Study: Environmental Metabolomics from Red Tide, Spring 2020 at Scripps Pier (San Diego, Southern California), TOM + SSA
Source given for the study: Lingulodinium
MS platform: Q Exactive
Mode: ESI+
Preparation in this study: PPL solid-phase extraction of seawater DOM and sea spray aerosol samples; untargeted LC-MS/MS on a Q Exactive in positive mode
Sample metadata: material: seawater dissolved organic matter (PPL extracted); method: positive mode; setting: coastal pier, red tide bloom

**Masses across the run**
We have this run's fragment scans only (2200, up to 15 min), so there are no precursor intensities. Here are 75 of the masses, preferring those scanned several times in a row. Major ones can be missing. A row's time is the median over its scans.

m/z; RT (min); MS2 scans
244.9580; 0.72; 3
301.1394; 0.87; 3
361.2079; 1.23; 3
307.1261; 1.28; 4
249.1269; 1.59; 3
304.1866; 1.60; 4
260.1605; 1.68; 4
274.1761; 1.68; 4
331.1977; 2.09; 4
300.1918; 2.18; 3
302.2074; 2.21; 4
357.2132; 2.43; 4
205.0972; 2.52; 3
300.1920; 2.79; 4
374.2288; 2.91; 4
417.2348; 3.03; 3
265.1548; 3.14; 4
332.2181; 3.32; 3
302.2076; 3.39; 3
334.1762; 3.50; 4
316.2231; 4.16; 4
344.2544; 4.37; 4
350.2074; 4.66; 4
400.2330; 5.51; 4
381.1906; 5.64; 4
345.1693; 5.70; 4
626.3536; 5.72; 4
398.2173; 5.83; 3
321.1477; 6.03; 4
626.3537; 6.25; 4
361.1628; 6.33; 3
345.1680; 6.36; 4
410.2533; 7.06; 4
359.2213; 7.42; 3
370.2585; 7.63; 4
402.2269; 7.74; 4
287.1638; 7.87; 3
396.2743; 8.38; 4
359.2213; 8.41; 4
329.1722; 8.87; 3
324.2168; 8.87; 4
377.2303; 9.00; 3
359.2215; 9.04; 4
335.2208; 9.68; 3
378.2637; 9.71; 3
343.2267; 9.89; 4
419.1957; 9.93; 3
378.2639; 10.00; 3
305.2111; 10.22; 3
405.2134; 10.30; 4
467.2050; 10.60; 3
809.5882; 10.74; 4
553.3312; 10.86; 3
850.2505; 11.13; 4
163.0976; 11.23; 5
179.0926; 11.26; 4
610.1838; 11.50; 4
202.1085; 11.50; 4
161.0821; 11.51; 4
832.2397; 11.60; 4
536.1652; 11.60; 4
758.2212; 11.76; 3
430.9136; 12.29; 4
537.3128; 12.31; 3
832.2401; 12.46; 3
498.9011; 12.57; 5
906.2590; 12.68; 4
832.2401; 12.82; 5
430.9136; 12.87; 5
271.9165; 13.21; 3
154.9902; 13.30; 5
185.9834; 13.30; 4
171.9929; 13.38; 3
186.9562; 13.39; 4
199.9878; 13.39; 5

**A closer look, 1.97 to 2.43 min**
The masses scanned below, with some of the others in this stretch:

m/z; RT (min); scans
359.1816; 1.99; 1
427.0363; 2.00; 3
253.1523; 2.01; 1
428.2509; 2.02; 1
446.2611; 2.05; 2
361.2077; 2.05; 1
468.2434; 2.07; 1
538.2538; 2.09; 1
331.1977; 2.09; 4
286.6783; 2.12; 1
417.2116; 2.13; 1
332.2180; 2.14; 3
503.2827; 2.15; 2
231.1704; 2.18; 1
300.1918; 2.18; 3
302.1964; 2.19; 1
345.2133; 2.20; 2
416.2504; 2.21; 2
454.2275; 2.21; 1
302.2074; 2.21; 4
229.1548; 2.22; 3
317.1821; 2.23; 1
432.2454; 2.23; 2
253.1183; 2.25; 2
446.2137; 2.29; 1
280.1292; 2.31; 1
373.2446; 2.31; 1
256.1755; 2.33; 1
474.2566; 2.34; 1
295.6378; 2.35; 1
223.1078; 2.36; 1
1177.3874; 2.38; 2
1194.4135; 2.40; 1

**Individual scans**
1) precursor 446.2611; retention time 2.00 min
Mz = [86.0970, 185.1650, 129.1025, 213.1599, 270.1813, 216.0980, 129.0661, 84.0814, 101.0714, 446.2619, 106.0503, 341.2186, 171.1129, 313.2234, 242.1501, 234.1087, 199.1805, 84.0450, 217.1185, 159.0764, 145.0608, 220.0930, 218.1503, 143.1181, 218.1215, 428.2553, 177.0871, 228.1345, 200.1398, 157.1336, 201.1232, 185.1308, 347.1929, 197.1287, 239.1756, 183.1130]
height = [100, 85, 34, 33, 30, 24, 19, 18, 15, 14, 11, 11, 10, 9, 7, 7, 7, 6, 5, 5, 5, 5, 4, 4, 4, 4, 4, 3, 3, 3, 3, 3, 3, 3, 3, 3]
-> Likely formula C19H35N5O7 ([M+H]+, ion C19H36N5O7+).
Assigned peaks:
m/z 84.0450 C4H6NO+
m/z 84.0814 C5H10N+
m/z 86.0970 C5H12N+
m/z 101.0714 C4H9N2O+
m/z 106.0503 C3H8NO3+
m/z 129.0661 C5H9N2O2+
m/z 129.1025 C6H13N2O+
m/z 143.1181 C7H15N2O+
m/z 145.0608 C5H9N2O3+
m/z 159.0764 C6H11N2O3+
m/z 171.1129 C8H15N2O2+
m/z 185.1650 C10H21N2O+
m/z 199.1805 C11H23N2O+
m/z 213.1599 C11H21N2O2+
m/z 216.0980 C8H14N3O4+
m/z 217.1185 C9H17N2O4+
m/z 218.1503 C9H20N3O3+
m/z 220.0930 C7H14N3O5+
m/z 234.1087 C8H16N3O5+
m/z 242.1501 C11H20N3O3+
m/z 270.1813 C13H24N3O3+
m/z 313.2234 C15H29N4O3+
m/z 341.2186 C16H29N4O4+
m/z 446.2619 precursor

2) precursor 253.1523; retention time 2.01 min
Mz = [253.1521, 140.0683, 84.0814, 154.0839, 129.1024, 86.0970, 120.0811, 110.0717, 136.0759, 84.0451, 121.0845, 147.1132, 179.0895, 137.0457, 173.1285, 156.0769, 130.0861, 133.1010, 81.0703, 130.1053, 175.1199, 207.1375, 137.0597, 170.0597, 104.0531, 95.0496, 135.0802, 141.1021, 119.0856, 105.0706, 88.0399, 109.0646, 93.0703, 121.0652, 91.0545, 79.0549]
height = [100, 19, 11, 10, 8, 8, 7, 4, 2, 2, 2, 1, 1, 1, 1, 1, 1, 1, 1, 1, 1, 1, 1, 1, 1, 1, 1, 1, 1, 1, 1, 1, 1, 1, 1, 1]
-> Likely formula C11H22N2O3 ([M+Na]+, ion C11H22N2NaO3+). This ion alone may not settle the call.
Assigned peaks:
m/z 81.0703 C6H9+
m/z 84.0451 C4H6NO+
m/z 84.0814 C5H10N+
m/z 86.0970 C5H12N+
m/z 95.0496 C6H7O+
m/z 119.0856 C9H11+
m/z 120.0811 C8H10N+
m/z 129.1024 C6H13N2O+
m/z 130.0861 C6H12NO2+
m/z 133.1010 C10H13+
m/z 135.0802 C9H11O+
m/z 136.0759 C8H10NO+
m/z 137.0597 C8H9O2+
m/z 140.0683 C5H11NNaO2+
m/z 141.1021 C7H13N2O+
m/z 147.1132 C6H15N2O2+
m/z 154.0839 C6H13NNaO2+ (loss of C5H9NO)
m/z 173.1285 C8H17N2O2+ (loss of C3H5NaO)
m/z 175.1199 C9H16N2Na+ (loss of C2H6O3)
m/z 253.1521 precursor

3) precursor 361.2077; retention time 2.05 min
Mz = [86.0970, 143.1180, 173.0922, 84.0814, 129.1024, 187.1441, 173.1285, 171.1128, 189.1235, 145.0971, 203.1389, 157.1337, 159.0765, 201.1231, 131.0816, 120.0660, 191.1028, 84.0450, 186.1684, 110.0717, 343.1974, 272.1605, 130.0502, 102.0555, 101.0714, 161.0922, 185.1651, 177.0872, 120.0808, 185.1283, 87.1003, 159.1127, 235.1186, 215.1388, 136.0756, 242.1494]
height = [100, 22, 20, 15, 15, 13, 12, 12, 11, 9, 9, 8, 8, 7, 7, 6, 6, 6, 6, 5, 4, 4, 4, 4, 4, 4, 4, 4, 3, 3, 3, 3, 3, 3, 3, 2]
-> Likely formula C15H28N4O6 ([M+H]+, ion C15H29N4O6+).
Assigned peaks:
m/z 84.0450 C4H6NO+
m/z 84.0814 C5H10N+
m/z 86.0970 C5H12N+
m/z 102.0555 C4H8NO2+
m/z 110.0717 C5H8N3+
m/z 120.0660 C4H10NO3+
m/z 129.1024 C6H13N2O+
m/z 130.0502 C5H8NO3+
m/z 131.0816 C5H11N2O2+
m/z 143.1180 C7H15N2O+
m/z 145.0971 C6H13N2O2+
m/z 157.1337 C8H17N2O+
m/z 159.0765 C6H11N2O3+
m/z 171.1128 C8H15N2O2+
m/z 173.0922 C7H13N2O3+
m/z 173.1285 C8H17N2O2+
m/z 187.1441 C9H19N2O2+
m/z 189.1235 C8H17N2O3+
m/z 191.1028 C7H15N2O4+
m/z 201.1231 C9H17N2O3+
m/z 203.1389 C9H19N2O3+
m/z 272.1605 C12H22N3O4+ (loss of C3H7NO2)
m/z 343.1974 C15H27N4O5+ (loss of H2O)

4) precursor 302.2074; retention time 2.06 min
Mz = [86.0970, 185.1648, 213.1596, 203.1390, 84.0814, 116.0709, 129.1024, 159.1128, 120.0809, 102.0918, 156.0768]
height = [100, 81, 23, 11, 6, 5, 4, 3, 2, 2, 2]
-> Likely formula C14H27N3O4 ([M+H]+, ion C14H28N3O4+). Likely class: Polypeptides.
Assigned peaks:
m/z 84.0814 C5H10N+
m/z 86.0970 C5H12N+
m/z 116.0709 C5H10NO2+
m/z 129.1024 C6H13N2O+
m/z 185.1648 C10H21N2O+
m/z 203.1390 C9H19N2O3+ (loss of C5H9NO)
m/z 213.1596 C11H21N2O2+ (loss of C3H7NO2)

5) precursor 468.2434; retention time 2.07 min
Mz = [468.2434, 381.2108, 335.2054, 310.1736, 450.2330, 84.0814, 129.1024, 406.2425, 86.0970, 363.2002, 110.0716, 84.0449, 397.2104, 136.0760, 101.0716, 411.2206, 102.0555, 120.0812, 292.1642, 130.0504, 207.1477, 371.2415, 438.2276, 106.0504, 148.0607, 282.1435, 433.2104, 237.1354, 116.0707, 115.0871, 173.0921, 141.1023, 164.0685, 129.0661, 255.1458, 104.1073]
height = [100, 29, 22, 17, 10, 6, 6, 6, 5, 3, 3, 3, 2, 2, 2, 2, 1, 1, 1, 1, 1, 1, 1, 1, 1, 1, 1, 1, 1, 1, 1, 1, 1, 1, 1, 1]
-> Elutes with scan 1, and together they fit one molecule, C19H35N5O7, as [M+H]+ there and [M+Na]+ here. Going by this scan only: Neutral losses: H2O to 450.2330. Low-mass fragments fit 136.0760 C8H10NO+, 129.1024 C6H13N2O+, 120.0812 C8H10N+, 110.0716 C5H8N3+, 102.0555 C4H8NO2+, 84.0449 C4H6NO+. No formula scored well. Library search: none.

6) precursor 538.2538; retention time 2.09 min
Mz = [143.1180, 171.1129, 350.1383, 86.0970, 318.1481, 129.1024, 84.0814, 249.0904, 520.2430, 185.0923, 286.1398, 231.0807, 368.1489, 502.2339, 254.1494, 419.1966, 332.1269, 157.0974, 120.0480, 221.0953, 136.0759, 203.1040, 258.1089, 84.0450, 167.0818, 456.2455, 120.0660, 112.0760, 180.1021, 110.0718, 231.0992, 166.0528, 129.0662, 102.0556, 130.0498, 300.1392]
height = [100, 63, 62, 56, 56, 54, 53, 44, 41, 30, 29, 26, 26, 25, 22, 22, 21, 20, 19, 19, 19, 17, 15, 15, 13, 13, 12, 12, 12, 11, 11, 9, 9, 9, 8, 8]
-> Ion formula probably C21H40N5O9S+.
Assigned peaks:
m/z 84.0450 C4H6NO+
m/z 84.0814 C5H10N+
m/z 86.0970 C5H12N+
m/z 102.0556 C4H8NO2+
m/z 110.0718 C5H8N3+
m/z 112.0760 C6H10NO+
m/z 120.0480 C4H10NOS+
m/z 120.0660 C4H10NO3+
m/z 129.0662 C5H9N2O2+
m/z 129.1024 C6H13N2O+
m/z 130.0498 C5H8NO3+
m/z 136.0759 C8H10NO+
m/z 143.1180 C7H15N2O+
m/z 157.0974 C7H13N2O2+
m/z 167.0818 C8H11N2O2+
m/z 171.1129 C8H15N2O2+
m/z 180.1021 C10H14NO2+
m/z 185.0923 C8H13N2O3+
m/z 221.0953 C8H17N2O3S+
m/z 254.1494 C12H20N3O3+
m/z 258.1089 C10H16N3O5+
m/z 286.1398 C12H20N3O5+
m/z 318.1481 C13H24N3O4S+
m/z 332.1269 C18H20O6+•
m/z 350.1383 C13H24N3O6S+
m/z 368.1489 C13H26N3O7S+
m/z 419.1966 C17H31N4O6S+
m/z 456.2455 C20H34N5O7+
m/z 502.2339 C21H36N5O7S+ (loss of 2 H2O)
m/z 520.2430 C21H38N5O8S+ (loss of H2O)

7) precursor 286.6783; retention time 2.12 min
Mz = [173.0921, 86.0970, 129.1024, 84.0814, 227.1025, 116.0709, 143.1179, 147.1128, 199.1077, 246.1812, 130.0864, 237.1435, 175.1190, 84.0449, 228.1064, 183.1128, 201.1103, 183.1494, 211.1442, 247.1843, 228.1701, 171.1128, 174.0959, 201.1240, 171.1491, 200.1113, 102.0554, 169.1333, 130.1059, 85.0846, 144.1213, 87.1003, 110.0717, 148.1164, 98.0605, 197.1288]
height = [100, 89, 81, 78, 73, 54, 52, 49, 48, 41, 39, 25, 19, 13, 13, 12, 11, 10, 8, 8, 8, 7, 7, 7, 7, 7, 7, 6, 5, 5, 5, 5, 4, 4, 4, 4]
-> Low-mass fragments fit 86.0970 C5H12N+, 84.0814 C5H10N+, 84.0449 C4H6NO+. Often a marker: 86.0970 (leucine or isoleucine immonium), 84.0814 (lysine or pipecolate immonium); isomers are possible. No formula scored well. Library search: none.

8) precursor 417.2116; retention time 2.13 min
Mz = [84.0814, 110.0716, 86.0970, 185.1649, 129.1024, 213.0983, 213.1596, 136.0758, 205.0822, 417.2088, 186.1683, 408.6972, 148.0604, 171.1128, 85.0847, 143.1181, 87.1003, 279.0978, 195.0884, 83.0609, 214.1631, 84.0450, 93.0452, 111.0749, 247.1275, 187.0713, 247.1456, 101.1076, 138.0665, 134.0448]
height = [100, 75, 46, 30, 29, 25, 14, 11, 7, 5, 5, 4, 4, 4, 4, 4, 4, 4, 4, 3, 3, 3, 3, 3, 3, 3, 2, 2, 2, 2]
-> Low-mass fragments fit 136.0758 C8H10NO+, 129.1024 C6H13N2O+, 110.0716 C5H8N3+, 86.0970 C5H12N+. Often a marker: 110.0716 (histidine immonium), 86.0970 (leucine or isoleucine immonium); isomers are possible. No formula scored well. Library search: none.

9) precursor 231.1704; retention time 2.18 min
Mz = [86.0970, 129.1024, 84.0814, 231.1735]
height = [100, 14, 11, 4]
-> Composition C11H23N2O3+; not identified further. Likely class: Carboxylic acids and derivatives. May be an in-source fragment.
Assigned peaks:
m/z 84.0814 C5H10N+
m/z 86.0970 C5H12N+
m/z 129.1024 C6H13N2O+

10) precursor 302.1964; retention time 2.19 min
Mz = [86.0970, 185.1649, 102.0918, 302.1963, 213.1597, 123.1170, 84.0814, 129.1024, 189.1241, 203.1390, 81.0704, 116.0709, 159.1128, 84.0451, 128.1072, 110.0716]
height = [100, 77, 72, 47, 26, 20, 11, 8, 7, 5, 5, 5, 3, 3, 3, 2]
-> Ion formula probably C15H28NO5+.
Assigned peaks:
m/z 81.0704 C6H9+
m/z 84.0814 C5H10N+
m/z 86.0970 C5H12N+
m/z 102.0918 C5H12NO+
m/z 116.0709 C5H10NO2+
m/z 123.1170 C9H15+
m/z 302.1963 precursor
Possible structures for C15H27NO5 [M+H]+ (probability):
CC1(C)CC(OC(=O)CCC(=O)O)CC(C)(C)N1CCO 18%
CCON1C(C)(C)CC(OC(=O)CCC(=O)O)CC1(C)C 5%
not listed 77%

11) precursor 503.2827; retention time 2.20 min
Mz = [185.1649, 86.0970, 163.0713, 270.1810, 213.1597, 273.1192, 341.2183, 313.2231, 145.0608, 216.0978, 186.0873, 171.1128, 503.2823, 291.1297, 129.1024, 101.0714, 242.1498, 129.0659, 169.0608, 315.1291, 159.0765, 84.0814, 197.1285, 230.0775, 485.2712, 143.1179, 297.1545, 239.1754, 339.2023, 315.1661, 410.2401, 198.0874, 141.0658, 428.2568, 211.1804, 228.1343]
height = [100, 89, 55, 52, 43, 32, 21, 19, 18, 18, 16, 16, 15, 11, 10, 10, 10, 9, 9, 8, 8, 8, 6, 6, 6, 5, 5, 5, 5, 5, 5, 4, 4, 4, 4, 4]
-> Likely formula C21H38N6O8 ([M+H]+, ion C21H39N6O8+). Likely class: Polypeptides.
Assigned peaks:
m/z 84.0814 C5H10N+
m/z 86.0970 C5H12N+
m/z 101.0714 C4H9N2O+
m/z 129.0659 C5H9N2O2+
m/z 129.1024 C6H13N2O+
m/z 141.0658 C6H9N2O2+
m/z 143.1179 C7H15N2O+
m/z 145.0608 C5H9N2O3+
m/z 159.0765 C6H11N2O3+
m/z 163.0713 C5H11N2O4+
m/z 169.0608 C7H9N2O3+
m/z 171.1128 C8H15N2O2+
m/z 185.1649 C10H21N2O+
m/z 186.0873 C7H12N3O3+
m/z 197.1285 C10H17N2O2+
m/z 198.0874 C8H12N3O3+
m/z 211.1804 C12H23N2O+
m/z 213.1597 C11H21N2O2+
m/z 216.0978 C8H14N3O4+
m/z 230.0775 C8H12N3O5+
m/z 239.1754 C13H23N2O2+
m/z 242.1498 C11H20N3O3+
m/z 270.1810 C13H24N3O3+
m/z 273.1192 C10H17N4O5+
m/z 291.1297 C10H19N4O6+
m/z 297.1545 C12H25O8+
m/z 313.2231 C15H29N4O3+
m/z 315.1661 C13H23N4O5+
m/z 410.2401 C19H32N5O5+ (loss of C2H7NO3)
m/z 485.2712 C21H37N6O7+ (loss of H2O)
m/z 503.2823 precursor

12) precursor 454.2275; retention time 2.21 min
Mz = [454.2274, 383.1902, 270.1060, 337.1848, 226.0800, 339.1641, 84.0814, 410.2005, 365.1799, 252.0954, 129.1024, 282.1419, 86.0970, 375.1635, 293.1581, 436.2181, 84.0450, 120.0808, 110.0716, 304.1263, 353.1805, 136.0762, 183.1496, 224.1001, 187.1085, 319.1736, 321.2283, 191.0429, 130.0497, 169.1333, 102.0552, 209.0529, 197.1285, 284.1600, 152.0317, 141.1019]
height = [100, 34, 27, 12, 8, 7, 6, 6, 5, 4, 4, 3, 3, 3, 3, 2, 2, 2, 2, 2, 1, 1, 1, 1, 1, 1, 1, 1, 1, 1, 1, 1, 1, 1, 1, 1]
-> Likely formula C18H33N5O7 ([M+Na]+, ion C18H33N5NaO7+). This ion alone may not settle the call.
Assigned peaks:
m/z 84.0450 C4H6NO+
m/z 84.0814 C5H10N+
m/z 86.0970 C5H12N+
m/z 110.0716 C5H8N3+
m/z 120.0808 C8H10N+
m/z 129.1024 C6H13N2O+
m/z 136.0762 C8H10NO+
m/z 226.0800 C7H13N3NaO4+
m/z 252.0954 C9H15N3NaO4+
m/z 270.1060 C9H17N3NaO5+
m/z 293.1581 C12H22N4NaO3+
m/z 337.1848 C14H26N4NaO4+
m/z 339.1641 C13H24N4NaO5+
m/z 353.1805 C14H26N4NaO5+
m/z 365.1799 C15H26N4NaO5+ (loss of C3H7NO2)
m/z 383.1902 C15H28N4NaO6+ (loss of C3H5NO)
m/z 410.2005 C16H29N5NaO6+ (loss of C2H4O)
m/z 436.2181 C18H31N5NaO6+ (loss of H2O)
m/z 454.2274 precursor

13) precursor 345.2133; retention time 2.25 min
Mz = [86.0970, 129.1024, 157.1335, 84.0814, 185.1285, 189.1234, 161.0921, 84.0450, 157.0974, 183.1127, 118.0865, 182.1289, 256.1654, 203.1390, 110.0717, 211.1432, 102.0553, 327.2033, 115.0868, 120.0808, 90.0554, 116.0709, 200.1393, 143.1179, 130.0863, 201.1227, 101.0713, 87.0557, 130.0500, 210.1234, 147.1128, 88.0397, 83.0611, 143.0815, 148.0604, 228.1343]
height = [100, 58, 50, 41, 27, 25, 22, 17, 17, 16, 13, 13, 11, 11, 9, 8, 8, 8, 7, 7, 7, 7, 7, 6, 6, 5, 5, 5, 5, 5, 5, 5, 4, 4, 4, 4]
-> Likely formula C15H28N4O5 ([M+H]+, ion C15H29N4O5+).
Assigned peaks:
m/z 83.0611 C4H7N2+
m/z 84.0450 C4H6NO+
m/z 84.0814 C5H10N+
m/z 86.0970 C5H12N+
m/z 87.0557 C3H7N2O+
m/z 88.0397 C3H6NO2+
m/z 90.0554 C3H8NO2+
m/z 101.0713 C4H9N2O+
m/z 102.0553 C4H8NO2+
m/z 110.0717 C5H8N3+
m/z 115.0868 C5H11N2O+
m/z 116.0709 C5H10NO2+
m/z 118.0865 C5H12NO2+
m/z 120.0808 C8H10N+
m/z 129.1024 C6H13N2O+
m/z 130.0500 C5H8NO3+
m/z 130.0863 C6H12NO2+
m/z 143.0815 C6H11N2O2+
m/z 143.1179 C7H15N2O+
m/z 147.1128 C6H15N2O2+
m/z 148.0604 C5H10NO4+
m/z 157.0974 C7H13N2O2+
m/z 157.1335 C8H17N2O+
m/z 161.0921 C6H13N2O3+
m/z 182.1289 C9H16N3O+
m/z 183.1127 C9H15N2O2+
m/z 185.1285 C9H17N2O2+
m/z 189.1234 C8H17N2O3+
m/z 200.1393 C9H18N3O2+
m/z 201.1227 C9H17N2O3+
m/z 203.1390 C9H19N2O3+
m/z 210.1234 C10H16N3O2+
m/z 256.1654 C12H22N3O3+ (loss of C3H7NO2)
m/z 327.2033 C15H27N4O4+ (loss of H2O)

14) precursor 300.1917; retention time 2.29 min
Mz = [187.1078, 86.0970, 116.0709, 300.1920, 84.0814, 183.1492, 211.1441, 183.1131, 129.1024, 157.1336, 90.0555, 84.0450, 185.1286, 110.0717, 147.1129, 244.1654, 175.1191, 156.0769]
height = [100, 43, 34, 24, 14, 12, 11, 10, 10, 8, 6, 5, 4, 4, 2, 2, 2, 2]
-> Likely formula C14H25N3O4 ([M+H]+, ion C14H26N3O4+).
Assigned peaks:
m/z 84.0450 C4H6NO+
m/z 84.0814 C5H10N+
m/z 86.0970 C5H12N+
m/z 90.0555 C3H8NO2+
m/z 116.0709 C5H10NO2+
m/z 129.1024 C6H13N2O+
m/z 157.1336 C8H17N2O+
m/z 183.1131 C9H15N2O2+
m/z 183.1492 C10H19N2O+
m/z 185.1286 C9H17N2O2+
m/z 187.1078 C8H15N2O3+
m/z 211.1441 C11H19N2O2+ (loss of C3H7NO2)
m/z 300.1920 precursor

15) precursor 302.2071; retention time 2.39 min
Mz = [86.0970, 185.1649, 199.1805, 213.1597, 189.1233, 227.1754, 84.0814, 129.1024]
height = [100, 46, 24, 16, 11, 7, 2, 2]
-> Likely formula C14H27N3O4 ([M+H]+, ion C14H28N3O4+). Likely class: Polypeptides.
Assigned peaks:
m/z 86.0970 C5H12N+
m/z 185.1649 C10H21N2O+
m/z 189.1233 C8H17N2O3+
m/z 199.1805 C11H23N2O+
m/z 213.1597 C11H21N2O2+ (loss of C3H7NO2)
m/z 227.1754 C12H23N2O2+ (loss of C2H5NO2)

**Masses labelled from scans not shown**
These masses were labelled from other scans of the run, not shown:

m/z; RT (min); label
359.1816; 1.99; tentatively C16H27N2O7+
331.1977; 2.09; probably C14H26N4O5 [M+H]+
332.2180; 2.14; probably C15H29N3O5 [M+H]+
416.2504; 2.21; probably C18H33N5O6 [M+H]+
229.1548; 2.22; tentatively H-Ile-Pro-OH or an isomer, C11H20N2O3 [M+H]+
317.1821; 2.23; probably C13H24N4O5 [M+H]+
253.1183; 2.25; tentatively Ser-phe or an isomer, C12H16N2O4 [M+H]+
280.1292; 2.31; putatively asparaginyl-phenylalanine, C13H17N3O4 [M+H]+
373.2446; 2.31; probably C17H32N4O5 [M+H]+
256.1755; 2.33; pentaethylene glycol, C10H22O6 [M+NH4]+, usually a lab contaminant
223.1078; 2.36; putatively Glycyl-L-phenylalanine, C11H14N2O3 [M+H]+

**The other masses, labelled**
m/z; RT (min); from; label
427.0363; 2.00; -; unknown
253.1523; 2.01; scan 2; probably C11H22N2O3 [M+Na]+
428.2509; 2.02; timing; probably [M+H-H2O]+ of the molecule that gives 446.2611 (C19H35N5O7)
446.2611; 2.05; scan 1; probably C19H35N5O7 [M+H]+
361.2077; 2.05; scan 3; probably C15H28N4O6 [M+H]+
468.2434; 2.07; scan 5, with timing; probably [M+Na]+ of the molecule that gives 446.2611 (C19H35N5O7)
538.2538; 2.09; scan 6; tentatively C21H40N5O9S+
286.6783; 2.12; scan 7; unknown
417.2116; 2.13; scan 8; unknown
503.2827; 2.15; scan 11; probably C21H38N6O8 [M+H]+
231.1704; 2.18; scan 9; C11H23N2O3+
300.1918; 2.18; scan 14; probably C14H25N3O4 [M+H]+
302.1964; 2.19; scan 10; tentatively C15H28NO5+
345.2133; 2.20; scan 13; probably C15H28N4O5 [M+H]+
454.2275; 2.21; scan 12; probably C18H33N5O7 [M+Na]+
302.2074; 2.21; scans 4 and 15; probably C14H27N3O4 [M+H]+
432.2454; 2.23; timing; probably [M+H]+ of the molecule that gives 454.2275 (C18H33N5O7)
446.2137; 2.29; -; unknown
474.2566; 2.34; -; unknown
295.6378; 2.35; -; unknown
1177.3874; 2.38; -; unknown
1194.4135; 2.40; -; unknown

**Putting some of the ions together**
- At 2.05 min, 3 masses probably come from one molecule, C19H35N5O7: 446.2611 [M+H]+, 468.2434 [M+Na]+ and 428.2509 [M+H-H2O]+.
- At 2.21 min, 2 masses probably come from one molecule, C18H33N5O7: 454.2275 [M+Na]+ and 432.2454 [M+H]+.